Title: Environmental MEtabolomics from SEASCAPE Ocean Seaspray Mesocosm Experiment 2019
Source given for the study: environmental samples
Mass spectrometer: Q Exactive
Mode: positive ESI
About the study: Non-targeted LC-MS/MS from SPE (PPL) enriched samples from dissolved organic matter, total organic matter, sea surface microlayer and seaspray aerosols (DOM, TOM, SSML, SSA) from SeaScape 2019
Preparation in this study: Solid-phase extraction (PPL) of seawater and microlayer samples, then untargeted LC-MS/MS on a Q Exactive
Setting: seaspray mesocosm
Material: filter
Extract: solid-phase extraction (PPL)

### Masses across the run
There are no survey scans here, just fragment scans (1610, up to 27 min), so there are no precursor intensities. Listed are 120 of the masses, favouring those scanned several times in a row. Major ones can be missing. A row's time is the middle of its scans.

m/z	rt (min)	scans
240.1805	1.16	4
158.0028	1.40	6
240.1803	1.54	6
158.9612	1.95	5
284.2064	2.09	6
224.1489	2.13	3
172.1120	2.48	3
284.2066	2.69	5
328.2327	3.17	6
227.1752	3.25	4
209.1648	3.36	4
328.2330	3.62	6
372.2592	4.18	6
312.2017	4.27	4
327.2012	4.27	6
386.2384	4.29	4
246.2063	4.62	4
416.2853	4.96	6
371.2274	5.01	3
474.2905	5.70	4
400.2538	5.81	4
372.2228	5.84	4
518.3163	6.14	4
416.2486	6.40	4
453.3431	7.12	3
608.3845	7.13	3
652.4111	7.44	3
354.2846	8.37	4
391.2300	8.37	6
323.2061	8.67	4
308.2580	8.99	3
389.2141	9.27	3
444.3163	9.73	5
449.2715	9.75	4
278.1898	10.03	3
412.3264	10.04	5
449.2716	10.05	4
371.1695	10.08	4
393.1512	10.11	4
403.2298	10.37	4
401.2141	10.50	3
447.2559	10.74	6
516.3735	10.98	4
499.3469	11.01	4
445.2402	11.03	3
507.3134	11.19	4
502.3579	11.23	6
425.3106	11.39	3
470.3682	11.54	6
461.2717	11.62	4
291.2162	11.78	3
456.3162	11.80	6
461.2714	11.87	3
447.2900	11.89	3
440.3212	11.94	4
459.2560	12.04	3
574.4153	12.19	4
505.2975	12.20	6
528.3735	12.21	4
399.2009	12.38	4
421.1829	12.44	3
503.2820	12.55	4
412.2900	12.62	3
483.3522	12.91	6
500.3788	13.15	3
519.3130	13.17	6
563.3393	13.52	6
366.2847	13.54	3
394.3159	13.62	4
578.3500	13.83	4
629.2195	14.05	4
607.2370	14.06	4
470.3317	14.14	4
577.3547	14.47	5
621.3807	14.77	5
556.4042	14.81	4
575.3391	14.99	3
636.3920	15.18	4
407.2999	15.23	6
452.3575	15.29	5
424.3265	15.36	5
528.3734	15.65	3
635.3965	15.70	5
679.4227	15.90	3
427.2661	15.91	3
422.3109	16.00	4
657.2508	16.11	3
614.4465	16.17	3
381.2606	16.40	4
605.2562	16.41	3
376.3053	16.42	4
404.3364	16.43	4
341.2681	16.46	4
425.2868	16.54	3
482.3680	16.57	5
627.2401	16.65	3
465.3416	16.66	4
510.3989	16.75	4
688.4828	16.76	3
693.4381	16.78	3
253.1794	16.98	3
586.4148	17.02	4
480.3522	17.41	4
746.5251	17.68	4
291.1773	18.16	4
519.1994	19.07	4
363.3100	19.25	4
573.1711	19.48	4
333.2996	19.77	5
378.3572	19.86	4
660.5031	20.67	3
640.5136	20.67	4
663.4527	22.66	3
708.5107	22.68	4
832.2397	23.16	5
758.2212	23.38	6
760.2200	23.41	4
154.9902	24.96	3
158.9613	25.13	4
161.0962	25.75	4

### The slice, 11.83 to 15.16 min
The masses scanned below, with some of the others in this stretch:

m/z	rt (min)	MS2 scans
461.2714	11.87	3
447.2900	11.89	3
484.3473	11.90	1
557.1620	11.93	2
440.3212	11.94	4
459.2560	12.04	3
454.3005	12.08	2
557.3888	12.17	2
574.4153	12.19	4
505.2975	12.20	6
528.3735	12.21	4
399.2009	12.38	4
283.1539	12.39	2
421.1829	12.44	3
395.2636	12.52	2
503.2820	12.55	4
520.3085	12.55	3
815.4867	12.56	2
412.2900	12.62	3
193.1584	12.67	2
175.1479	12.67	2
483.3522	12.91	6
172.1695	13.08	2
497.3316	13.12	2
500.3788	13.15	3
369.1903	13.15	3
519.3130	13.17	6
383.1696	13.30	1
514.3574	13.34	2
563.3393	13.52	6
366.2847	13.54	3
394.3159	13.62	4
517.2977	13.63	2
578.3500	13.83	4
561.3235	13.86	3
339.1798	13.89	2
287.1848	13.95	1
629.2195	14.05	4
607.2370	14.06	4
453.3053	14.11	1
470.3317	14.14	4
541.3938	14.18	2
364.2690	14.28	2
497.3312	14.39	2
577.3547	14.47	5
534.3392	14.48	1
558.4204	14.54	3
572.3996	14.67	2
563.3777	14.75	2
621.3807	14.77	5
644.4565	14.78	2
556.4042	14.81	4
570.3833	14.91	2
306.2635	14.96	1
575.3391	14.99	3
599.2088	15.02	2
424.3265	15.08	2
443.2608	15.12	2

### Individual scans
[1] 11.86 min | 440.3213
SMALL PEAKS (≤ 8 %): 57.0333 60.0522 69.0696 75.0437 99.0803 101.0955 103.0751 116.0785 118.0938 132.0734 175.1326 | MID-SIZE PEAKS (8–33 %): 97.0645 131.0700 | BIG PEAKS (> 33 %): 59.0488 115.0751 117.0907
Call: Ion C21H46NO8+, likely [M+NH4]+ of C21H42O8; structure open. (p = 0.99).
Peak formulas, by exact mass:
  175.1326: C9H19O3+
  131.0700: C6H11O3+
  117.0907: C6H13O2+
  115.0751: C6H11O2+
  99.0803: C6H11O+
  97.0645: C6H9O+
  59.0488: C3H7O+
  57.0333: C3H5O+
Ranked candidates for C21H42O8 [M+NH4]+:
  CC(O)COC(C)COC(C)COC(C)COC(C)COC(C)COCC1CO1 (in silico) (10%)
  CC(=O)COC(C)COC(C)COC(C)COC(C)COC(C)COC(C)CO (in silico) (3%)
  other (87%)

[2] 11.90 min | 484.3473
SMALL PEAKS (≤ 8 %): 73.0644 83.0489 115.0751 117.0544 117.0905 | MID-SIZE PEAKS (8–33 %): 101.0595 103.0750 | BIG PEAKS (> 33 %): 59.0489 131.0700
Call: Ion C23H50NO9+, likely [M+NH4]+ of C23H46O9; structure open. (p = 0.90).
Peak formulas, by exact mass:
  131.0700: C6H11O3+
  117.0905: C6H13O2+
  103.0750: C5H11O2+
  101.0595: C5H9O2+
  59.0489: C3H7O+

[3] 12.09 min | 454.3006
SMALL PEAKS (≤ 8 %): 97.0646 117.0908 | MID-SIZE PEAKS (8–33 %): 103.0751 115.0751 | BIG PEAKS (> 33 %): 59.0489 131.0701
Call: Best ion formula, uncertain: C21H44NO9+. (p = 0.64).
Peak formulas, by exact mass:
  131.0701: C6H11O3+
  115.0751: C6H11O2+
  103.0751: C5H11O2+
  59.0489: C3H7O+

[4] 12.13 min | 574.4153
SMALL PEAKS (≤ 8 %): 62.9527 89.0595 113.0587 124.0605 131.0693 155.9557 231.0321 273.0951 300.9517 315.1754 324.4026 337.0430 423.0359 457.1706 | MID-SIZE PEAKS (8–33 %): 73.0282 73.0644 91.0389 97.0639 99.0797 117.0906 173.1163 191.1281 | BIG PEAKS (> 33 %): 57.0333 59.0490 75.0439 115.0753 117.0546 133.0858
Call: Ion C27H60NO11+, likely [M+NH4]+ of C27H56O11; structure open. (p = 0.93).
Peak formulas, by exact mass:
  191.1281: C9H19O4+
  173.1163: C9H17O3+
  133.0858: C6H13O3+
  131.0693: C6H11O3+
  117.0906: C6H13O2+
  117.0546: C5H9O3+
  115.0753: C6H11O2+
  113.0587: C6H9O2+
  99.0797: C6H11O+
  97.0639: C6H9O+
  91.0389: C3H7O3+
  89.0595: C4H9O2+
  75.0439: C3H7O2+
  73.0644: C4H9O+
  73.0282: C3H5O2+
  59.0490: C3H7O+
  57.0333: C3H5O+

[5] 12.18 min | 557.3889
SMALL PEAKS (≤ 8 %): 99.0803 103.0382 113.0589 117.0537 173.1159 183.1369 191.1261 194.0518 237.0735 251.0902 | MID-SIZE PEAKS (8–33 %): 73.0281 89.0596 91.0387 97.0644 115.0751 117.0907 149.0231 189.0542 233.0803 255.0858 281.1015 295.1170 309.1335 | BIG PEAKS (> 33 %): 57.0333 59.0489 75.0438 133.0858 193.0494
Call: Comes out with scan 4, and together they fit one molecule, C27H56O11, as [M+NH4]+ there and [M+H]+ here. So this ion is probably C27H57O11+.
Peak formulas, by exact mass:
  255.0858: C12H15O6+
  251.0902: C13H15O5+
  233.0803: C13H13O4+
  193.0494: C10H9O4+
  189.0542: C11H9O3+
  183.1369: C11H19O2+
  173.1159: C9H17O3+
  149.0231: C8H5O3+
  133.0858: C6H13O3+
  117.0907: C6H13O2+
  117.0537: C5H9O3+
  115.0751: C6H11O2+
  113.0589: C6H9O2+
  103.0382: C4H7O3+
  99.0803: C6H11O+
  97.0644: C6H9O+
  91.0387: C3H7O3+
  89.0596: C4H9O2+
  75.0438: C3H7O2+
  73.0281: C3H5O2+
  59.0489: C3H7O+
  57.0333: C3H5O+

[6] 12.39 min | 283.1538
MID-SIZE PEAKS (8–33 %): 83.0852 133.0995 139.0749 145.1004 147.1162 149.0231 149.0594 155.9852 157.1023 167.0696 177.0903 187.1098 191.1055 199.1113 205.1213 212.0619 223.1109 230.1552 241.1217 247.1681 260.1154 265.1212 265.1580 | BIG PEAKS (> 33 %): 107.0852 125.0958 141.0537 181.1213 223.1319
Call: Ion formula C15H23O5+; adduct and structure open. (p = 0.99).
Peak formulas, by exact mass:
  223.1319: C13H19O3+ (loss of C2H4O2)
  205.1213: C13H17O2+ (loss of C2H6O3)
  199.1113: C14H15O+
  191.1055: C12H15O2+ (loss of C3H8O3)
  181.1213: C11H17O2+ (loss of C4H6O3)
  177.0903: C11H13O2+ (loss of C4H10O3)
  167.0696: C9H11O3+ (loss of C6H12O2)
  149.0594: C9H9O2+ (loss of C6H14O3)
  149.0231: C8H5O3+
  147.1162: C11H15+ (loss of C4H8O5)
  145.1004: C11H13+ (loss of C4H10O5)
  141.0537: C7H9O3+ (loss of C8H14O2)
  139.0749: C8H11O2+ (loss of C7H12O3)
  125.0958: C8H13O+ (loss of C7H10O4)
  107.0852: C8H11+ (loss of C7H12O5)
  83.0852: C6H11+

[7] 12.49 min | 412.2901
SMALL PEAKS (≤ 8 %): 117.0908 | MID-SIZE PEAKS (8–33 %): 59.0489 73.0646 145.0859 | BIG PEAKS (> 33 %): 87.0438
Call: Ion C19H42NO8+, likely [M+NH4]+ of C19H38O8; structure open. (p = 0.97).
Peak formulas, by exact mass:
  145.0859: C7H13O3+
  117.0908: C6H13O2+
  87.0438: C4H7O2+
  73.0646: C4H9O+
  59.0489: C3H7O+

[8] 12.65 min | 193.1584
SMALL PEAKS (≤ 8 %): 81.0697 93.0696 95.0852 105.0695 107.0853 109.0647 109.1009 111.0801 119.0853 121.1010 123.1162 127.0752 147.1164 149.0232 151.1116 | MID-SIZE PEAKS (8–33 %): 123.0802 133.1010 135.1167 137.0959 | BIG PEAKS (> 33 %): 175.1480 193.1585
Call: Ion C13H21O+, likely [M+H]+ of C13H20O; structure open. (p = 0.80).
Peak formulas, by exact mass:
  193.1585: C13H21O+ (precursor)
  175.1480: C13H19+ (loss of H2O)
  151.1116: C10H15O+ (loss of C3H6)
  137.0959: C9H13O+ (loss of C4H8)
  135.1167: C10H15+ (loss of C3H6O)
  133.1010: C10H13+ (loss of C3H8O)
  123.0802: C8H11O+ (loss of C5H10)
  121.1010: C9H13+ (loss of C4H8O)
  119.0853: C9H11+ (loss of C4H10O)
  109.1009: C8H13+ (loss of C5H8O)
  107.0853: C8H11+ (loss of C5H10O)
  95.0852: C7H11+ (loss of C6H10O)
Ranked candidates for C13H20O [M+H]+:
  beta-ionone, CC(=O)C=CC1=C(C)CCCC1(C)C (26%)
  other (74%)

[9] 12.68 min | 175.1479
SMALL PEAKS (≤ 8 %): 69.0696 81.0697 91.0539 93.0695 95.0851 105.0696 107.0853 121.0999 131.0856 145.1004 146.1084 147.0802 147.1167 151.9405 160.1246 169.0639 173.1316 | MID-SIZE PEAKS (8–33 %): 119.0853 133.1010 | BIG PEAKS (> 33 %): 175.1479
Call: Comes out with scan 8, and together they fit one molecule, C13H20O, as [M+H]+ there and [M+H-H2O]+ here. So this ion is probably C13H19+.
Peak formulas, by exact mass:
  175.1479: C13H19+ (precursor)
  147.1167: C11H15+ (loss of C2H4)
  133.1010: C10H13+ (loss of C3H6)
  119.0853: C9H11+ (loss of C4H8)
  107.0853: C8H11+ (loss of C5H8)
  105.0696: C8H9+ (loss of C5H10)
  95.0851: C7H11+ (loss of C6H8)
  81.0697: C6H9+ (loss of C7H10)

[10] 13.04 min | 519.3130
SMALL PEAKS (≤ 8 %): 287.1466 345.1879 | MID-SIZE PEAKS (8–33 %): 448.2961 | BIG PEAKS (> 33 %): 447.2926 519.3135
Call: Ion C24H48NaO10+, likely [M+Na]+ of C24H48O10; structure open. (p = 0.85). Class: Carboxylic acids and derivatives.
Peak formulas, by exact mass:
  519.3135: C24H48NaO10+ (precursor)
  447.2926: C21H44NaO8+ (loss of C3H4O2)
Ranked candidates for C24H48O10 [M+Na]+:
  CC(O)COC(C)COC(C)COC(C)COC(C)COC(C)COC(C)COCCC(=O)O (22%)
  CC(O)COC(C)COC(C)COC(C)COC(C)COC(C)COC(C)COC(C)C(=O)O (in silico) (4%)
  CCCCCCCOCCOCCOCCOCCOCCOCCOCCOCCC(=O)O (3%)
  CC(CO)OCC(C)OCC(C)OCC(C)OCC(C)OCC(C)OCC(C)OCCC(=O)O (in silico) (3%)
  other (68%)

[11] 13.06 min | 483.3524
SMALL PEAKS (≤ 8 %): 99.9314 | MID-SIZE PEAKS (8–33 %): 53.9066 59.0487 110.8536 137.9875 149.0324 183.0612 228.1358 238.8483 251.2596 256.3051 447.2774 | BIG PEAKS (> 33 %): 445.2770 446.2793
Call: Ion formula C24H51O9+; adduct and structure open. A better scan would help confirm this.

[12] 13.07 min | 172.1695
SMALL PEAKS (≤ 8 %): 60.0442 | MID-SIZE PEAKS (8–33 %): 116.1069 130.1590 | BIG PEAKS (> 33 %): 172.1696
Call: Likely N,N-Dibutylacetamide, CCCCN(CCCC)C(C)=O (C10H21NO, [M+H]+). (p = 0.71).
Peak formulas, by exact mass:
  172.1696: C10H22NO+ (precursor)
  130.1590: C8H20N+ (loss of C2H2O)
  116.1069: C6H14NO+ (*N(CCCC)C(C)=O)
  60.0442: C2H6NO+ (loss of C8H16)
Ranked candidates for C10H21NO [M+H]+:
  N,N-Dibutylacetamide, CCCCN(CCCC)C(C)=O (71%)
  other (29%)

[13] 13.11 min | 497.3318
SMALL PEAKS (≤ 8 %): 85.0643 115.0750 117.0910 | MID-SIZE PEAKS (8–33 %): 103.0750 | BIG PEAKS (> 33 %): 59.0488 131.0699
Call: Appears at about the same time as scan 10, and the two masses fit one molecule, C24H48O10, as [M+Na]+ there and [M+H]+ here. The ion is then C24H49O10+.
Peak formulas, by exact mass:
  131.0699: C6H11O3+
  117.0910: C6H13O2+
  103.0750: C5H11O2+
  59.0488: C3H7O+

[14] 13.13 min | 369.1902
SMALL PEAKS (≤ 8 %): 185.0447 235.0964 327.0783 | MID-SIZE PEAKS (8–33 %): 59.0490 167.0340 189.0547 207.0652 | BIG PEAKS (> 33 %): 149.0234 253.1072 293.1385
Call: Ion C19H29O7+, likely [M+H]+ of C19H28O7; structure open. (p = 0.75).
Peak formulas, by exact mass:
  293.1385: C16H21O5+ (loss of C3H8O2)
  253.1072: C13H17O5+ (loss of C6H12O2)
  207.0652: C11H11O4+ (loss of C8H18O3)
  189.0547: C11H9O3+
  167.0340: C8H7O4+
  149.0234: C8H5O3+
  59.0490: C3H7O+

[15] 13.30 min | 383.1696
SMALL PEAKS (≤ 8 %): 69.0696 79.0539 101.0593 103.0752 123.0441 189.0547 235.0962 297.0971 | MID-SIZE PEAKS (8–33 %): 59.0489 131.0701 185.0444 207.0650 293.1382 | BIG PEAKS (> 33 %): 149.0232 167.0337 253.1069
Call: Ion C19H27O8+, likely [M+H]+ of C19H26O8; structure open. (p = 0.75).
Peak formulas, by exact mass:
  293.1382: C16H21O5+ (loss of C3H6O3)
  253.1069: C13H17O5+ (loss of C6H10O3)
  235.0962: C13H15O4+ (loss of C6H12O4)
  207.0650: C11H11O4+ (loss of C8H16O4)
  185.0444: C8H9O5+ (loss of C11H18O3)
  167.0337: C8H7O4+
  149.0232: C8H5O3+
  131.0701: C6H11O3+
  79.0539: C6H7+
  69.0696: C5H9+
  59.0489: C3H7O+

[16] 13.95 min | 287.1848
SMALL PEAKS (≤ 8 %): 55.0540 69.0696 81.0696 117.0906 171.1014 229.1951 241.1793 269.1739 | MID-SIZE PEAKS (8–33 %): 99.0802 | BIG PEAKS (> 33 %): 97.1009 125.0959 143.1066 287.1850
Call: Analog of Gemcabene (CC(C)(CCCCOCCCCC(C)(C)C(=O)O)C(=O)O); mass difference -16.0313, -CH4. So [M+H]+ of C15H26O5. The formula is firmer than the structure.
Peak formulas, by exact mass:
  287.1850: C15H27O5+ (precursor)
  241.1793: C14H25O3+ (loss of CH2O2)
  143.1066: C8H15O2+ (loss of C7H12O3)
  125.0959: C8H13O+ (loss of C7H14O4)
  99.0802: C6H11O+ (loss of C9H16O4)
  97.1009: C7H13+ (loss of C8H14O5)
  81.0696: C6H9+
  69.0696: C5H9+
  55.0540: C4H7+

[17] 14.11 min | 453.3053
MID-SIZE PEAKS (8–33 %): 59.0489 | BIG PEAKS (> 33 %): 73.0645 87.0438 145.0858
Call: Best ion formula, uncertain: C22H45O9+. This ion alone may not settle the call. (p = 0.86).
Peak formulas, by exact mass:
  145.0858: C7H13O3+
  87.0438: C4H7O2+
  73.0645: C4H9O+
  59.0489: C3H7O+

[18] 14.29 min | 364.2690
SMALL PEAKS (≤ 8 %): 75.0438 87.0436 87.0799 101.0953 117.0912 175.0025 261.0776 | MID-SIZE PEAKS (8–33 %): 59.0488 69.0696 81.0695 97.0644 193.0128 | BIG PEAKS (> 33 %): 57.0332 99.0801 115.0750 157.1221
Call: Ion C18H38NO6+, likely [M+NH4]+ of C18H34O6; structure open. (p = 0.99).
Peak formulas, by exact mass:
  157.1221: C9H17O2+
  115.0750: C6H11O2+
  99.0801: C6H11O+
  97.0644: C6H9O+
  87.0799: C5H11O+
  81.0695: C6H9+
  75.0438: C3H7O2+
  69.0696: C5H9+
  59.0488: C3H7O+
  57.0332: C3H5O+

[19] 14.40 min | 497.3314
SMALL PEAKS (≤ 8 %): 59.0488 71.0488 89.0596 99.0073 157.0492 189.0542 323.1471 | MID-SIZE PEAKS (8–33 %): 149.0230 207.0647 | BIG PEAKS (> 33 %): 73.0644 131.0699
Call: By mass alone: 131.0699 C6H11O3+, 73.0644 C4H9O+, 59.0488 C3H7O+. Tentative formulas, best first: C24H49O10+ 0.47. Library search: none.

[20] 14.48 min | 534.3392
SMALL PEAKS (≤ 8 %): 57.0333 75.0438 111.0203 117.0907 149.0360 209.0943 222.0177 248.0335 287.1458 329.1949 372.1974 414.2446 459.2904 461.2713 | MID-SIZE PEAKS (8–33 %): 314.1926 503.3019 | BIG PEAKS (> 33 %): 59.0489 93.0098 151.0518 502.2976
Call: By mass alone: 117.0907 C6H13O2+, 59.0489 C3H7O+. Formula: undetermined. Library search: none.

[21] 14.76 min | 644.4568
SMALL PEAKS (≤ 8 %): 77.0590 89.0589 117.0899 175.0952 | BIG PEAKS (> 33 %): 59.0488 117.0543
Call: Ion C31H66NO12+, likely [M+NH4]+ of C31H62O12; structure open. (p = 0.92).
Peak formulas, by exact mass:
  117.0543: C5H9O3+
  77.0590: C3H9O2+
  59.0488: C3H7O+

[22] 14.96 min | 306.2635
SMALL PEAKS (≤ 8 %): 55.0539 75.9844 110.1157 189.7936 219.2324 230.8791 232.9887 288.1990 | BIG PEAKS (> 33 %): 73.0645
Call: Ion formula C16H36NO4+; adduct and structure open. (p = 0.90).
Peak formulas, by exact mass:
  73.0645: C4H9O+
  55.0539: C4H7+

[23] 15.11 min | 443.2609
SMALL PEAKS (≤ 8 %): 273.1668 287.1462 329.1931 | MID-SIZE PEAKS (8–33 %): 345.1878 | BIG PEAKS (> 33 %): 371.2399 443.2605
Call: Best ion formula, uncertain: C21H40NaO8+. (p = 0.52).
Peak formulas, by exact mass:
  443.2605: C21H40NaO8+ (precursor)
  371.2399: C18H36NaO6+ (loss of C3H4O2)
  345.1878: C15H30NaO7+ (loss of C6H10O)
  287.1462: C12H24NaO6+ (loss of C9H16O2)
  273.1668: C12H26NaO5+ (loss of C9H14O3)

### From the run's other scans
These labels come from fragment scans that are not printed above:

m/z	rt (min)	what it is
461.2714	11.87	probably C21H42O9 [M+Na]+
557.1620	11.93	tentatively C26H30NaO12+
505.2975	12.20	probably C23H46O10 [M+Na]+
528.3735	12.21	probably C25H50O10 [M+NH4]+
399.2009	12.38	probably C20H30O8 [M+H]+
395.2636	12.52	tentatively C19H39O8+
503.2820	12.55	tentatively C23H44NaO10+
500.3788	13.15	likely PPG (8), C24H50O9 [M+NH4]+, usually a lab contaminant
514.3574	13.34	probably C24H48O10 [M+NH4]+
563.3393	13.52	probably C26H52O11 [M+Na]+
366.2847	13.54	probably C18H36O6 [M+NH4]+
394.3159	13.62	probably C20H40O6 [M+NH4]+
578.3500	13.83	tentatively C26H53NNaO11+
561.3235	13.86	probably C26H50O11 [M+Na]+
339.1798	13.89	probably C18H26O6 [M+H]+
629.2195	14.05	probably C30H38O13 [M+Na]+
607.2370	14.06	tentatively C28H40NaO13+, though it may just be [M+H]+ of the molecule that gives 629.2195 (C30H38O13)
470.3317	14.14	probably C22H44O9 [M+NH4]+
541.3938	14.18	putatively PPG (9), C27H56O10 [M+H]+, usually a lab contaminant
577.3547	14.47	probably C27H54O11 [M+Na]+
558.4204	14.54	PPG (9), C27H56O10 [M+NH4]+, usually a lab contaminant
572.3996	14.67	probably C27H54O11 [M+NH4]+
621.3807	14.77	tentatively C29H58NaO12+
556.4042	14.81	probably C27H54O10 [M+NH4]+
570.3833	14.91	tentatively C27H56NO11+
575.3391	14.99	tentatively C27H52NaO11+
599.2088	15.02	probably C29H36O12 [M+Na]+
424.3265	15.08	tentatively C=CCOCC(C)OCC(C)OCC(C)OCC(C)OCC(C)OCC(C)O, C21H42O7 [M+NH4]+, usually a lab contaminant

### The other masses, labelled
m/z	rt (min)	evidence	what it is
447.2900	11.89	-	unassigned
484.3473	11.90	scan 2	probably C23H46O9 [M+NH4]+
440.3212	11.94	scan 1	probably C21H42O8 [M+NH4]+
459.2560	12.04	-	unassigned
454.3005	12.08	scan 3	tentatively C21H44NO9+
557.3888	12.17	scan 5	probably C27H56O11 [M+H]+
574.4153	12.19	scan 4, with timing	probably [M+NH4]+ of the molecule that gives 557.3888 (C27H56O11)
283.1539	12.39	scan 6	C15H23O5+
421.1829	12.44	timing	probably [M+Na]+ of the molecule that gives 399.2009 (C20H30O8)
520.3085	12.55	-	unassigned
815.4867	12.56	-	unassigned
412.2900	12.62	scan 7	probably C19H38O8 [M+NH4]+
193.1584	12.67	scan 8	probably C13H20O [M+H]+
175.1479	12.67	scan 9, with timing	probably [M+H-H2O]+ of the molecule that gives 193.1584 (C13H20O)
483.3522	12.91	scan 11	probably C24H51O9+
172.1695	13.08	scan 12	likely N,N-Dibutylacetamide, C10H21NO [M+H]+, usually a lab contaminant
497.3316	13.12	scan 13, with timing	probably [M+H]+ of the molecule that gives 519.3130 (C24H48O10)
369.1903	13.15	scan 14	probably C19H28O7 [M+H]+
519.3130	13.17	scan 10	probably C24H48O10 [M+Na]+
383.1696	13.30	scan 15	probably C19H26O8 [M+H]+
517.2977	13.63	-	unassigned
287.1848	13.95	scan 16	probably C15H26O5 [M+H]+
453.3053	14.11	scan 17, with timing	probably [M+H]+ of the molecule that gives 470.3317 (C22H44O9)
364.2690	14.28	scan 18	probably C18H34O6 [M+NH4]+
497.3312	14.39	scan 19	unassigned
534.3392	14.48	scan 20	unassigned
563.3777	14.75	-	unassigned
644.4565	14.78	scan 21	probably C31H62O12 [M+NH4]+
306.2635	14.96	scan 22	C16H36NO4+
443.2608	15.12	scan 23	tentatively C21H40NaO8+

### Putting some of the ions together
- At 12.17 min, 2 masses probably come from one molecule, C27H56O11: 557.3888 [M+H]+ and 574.4153 [M+NH4]+.
- At 12.38 min, 2 masses probably come from one molecule, C20H30O8: 399.2009 [M+H]+ and 421.1829 [M+Na]+.
- At 12.67 min, 2 masses probably come from one molecule, C13H20O: 193.1584 [M+H]+ and 175.1479 [M+H-H2O]+.
- At 13.17 min, 2 masses probably come from one molecule, C24H48O10: 519.3130 [M+Na]+ and 497.3316 [M+H]+.
- At 14.14 min, 2 masses probably come from one molecule, C22H44O9: 470.3317 [M+NH4]+ and 453.3053 [M+H]+.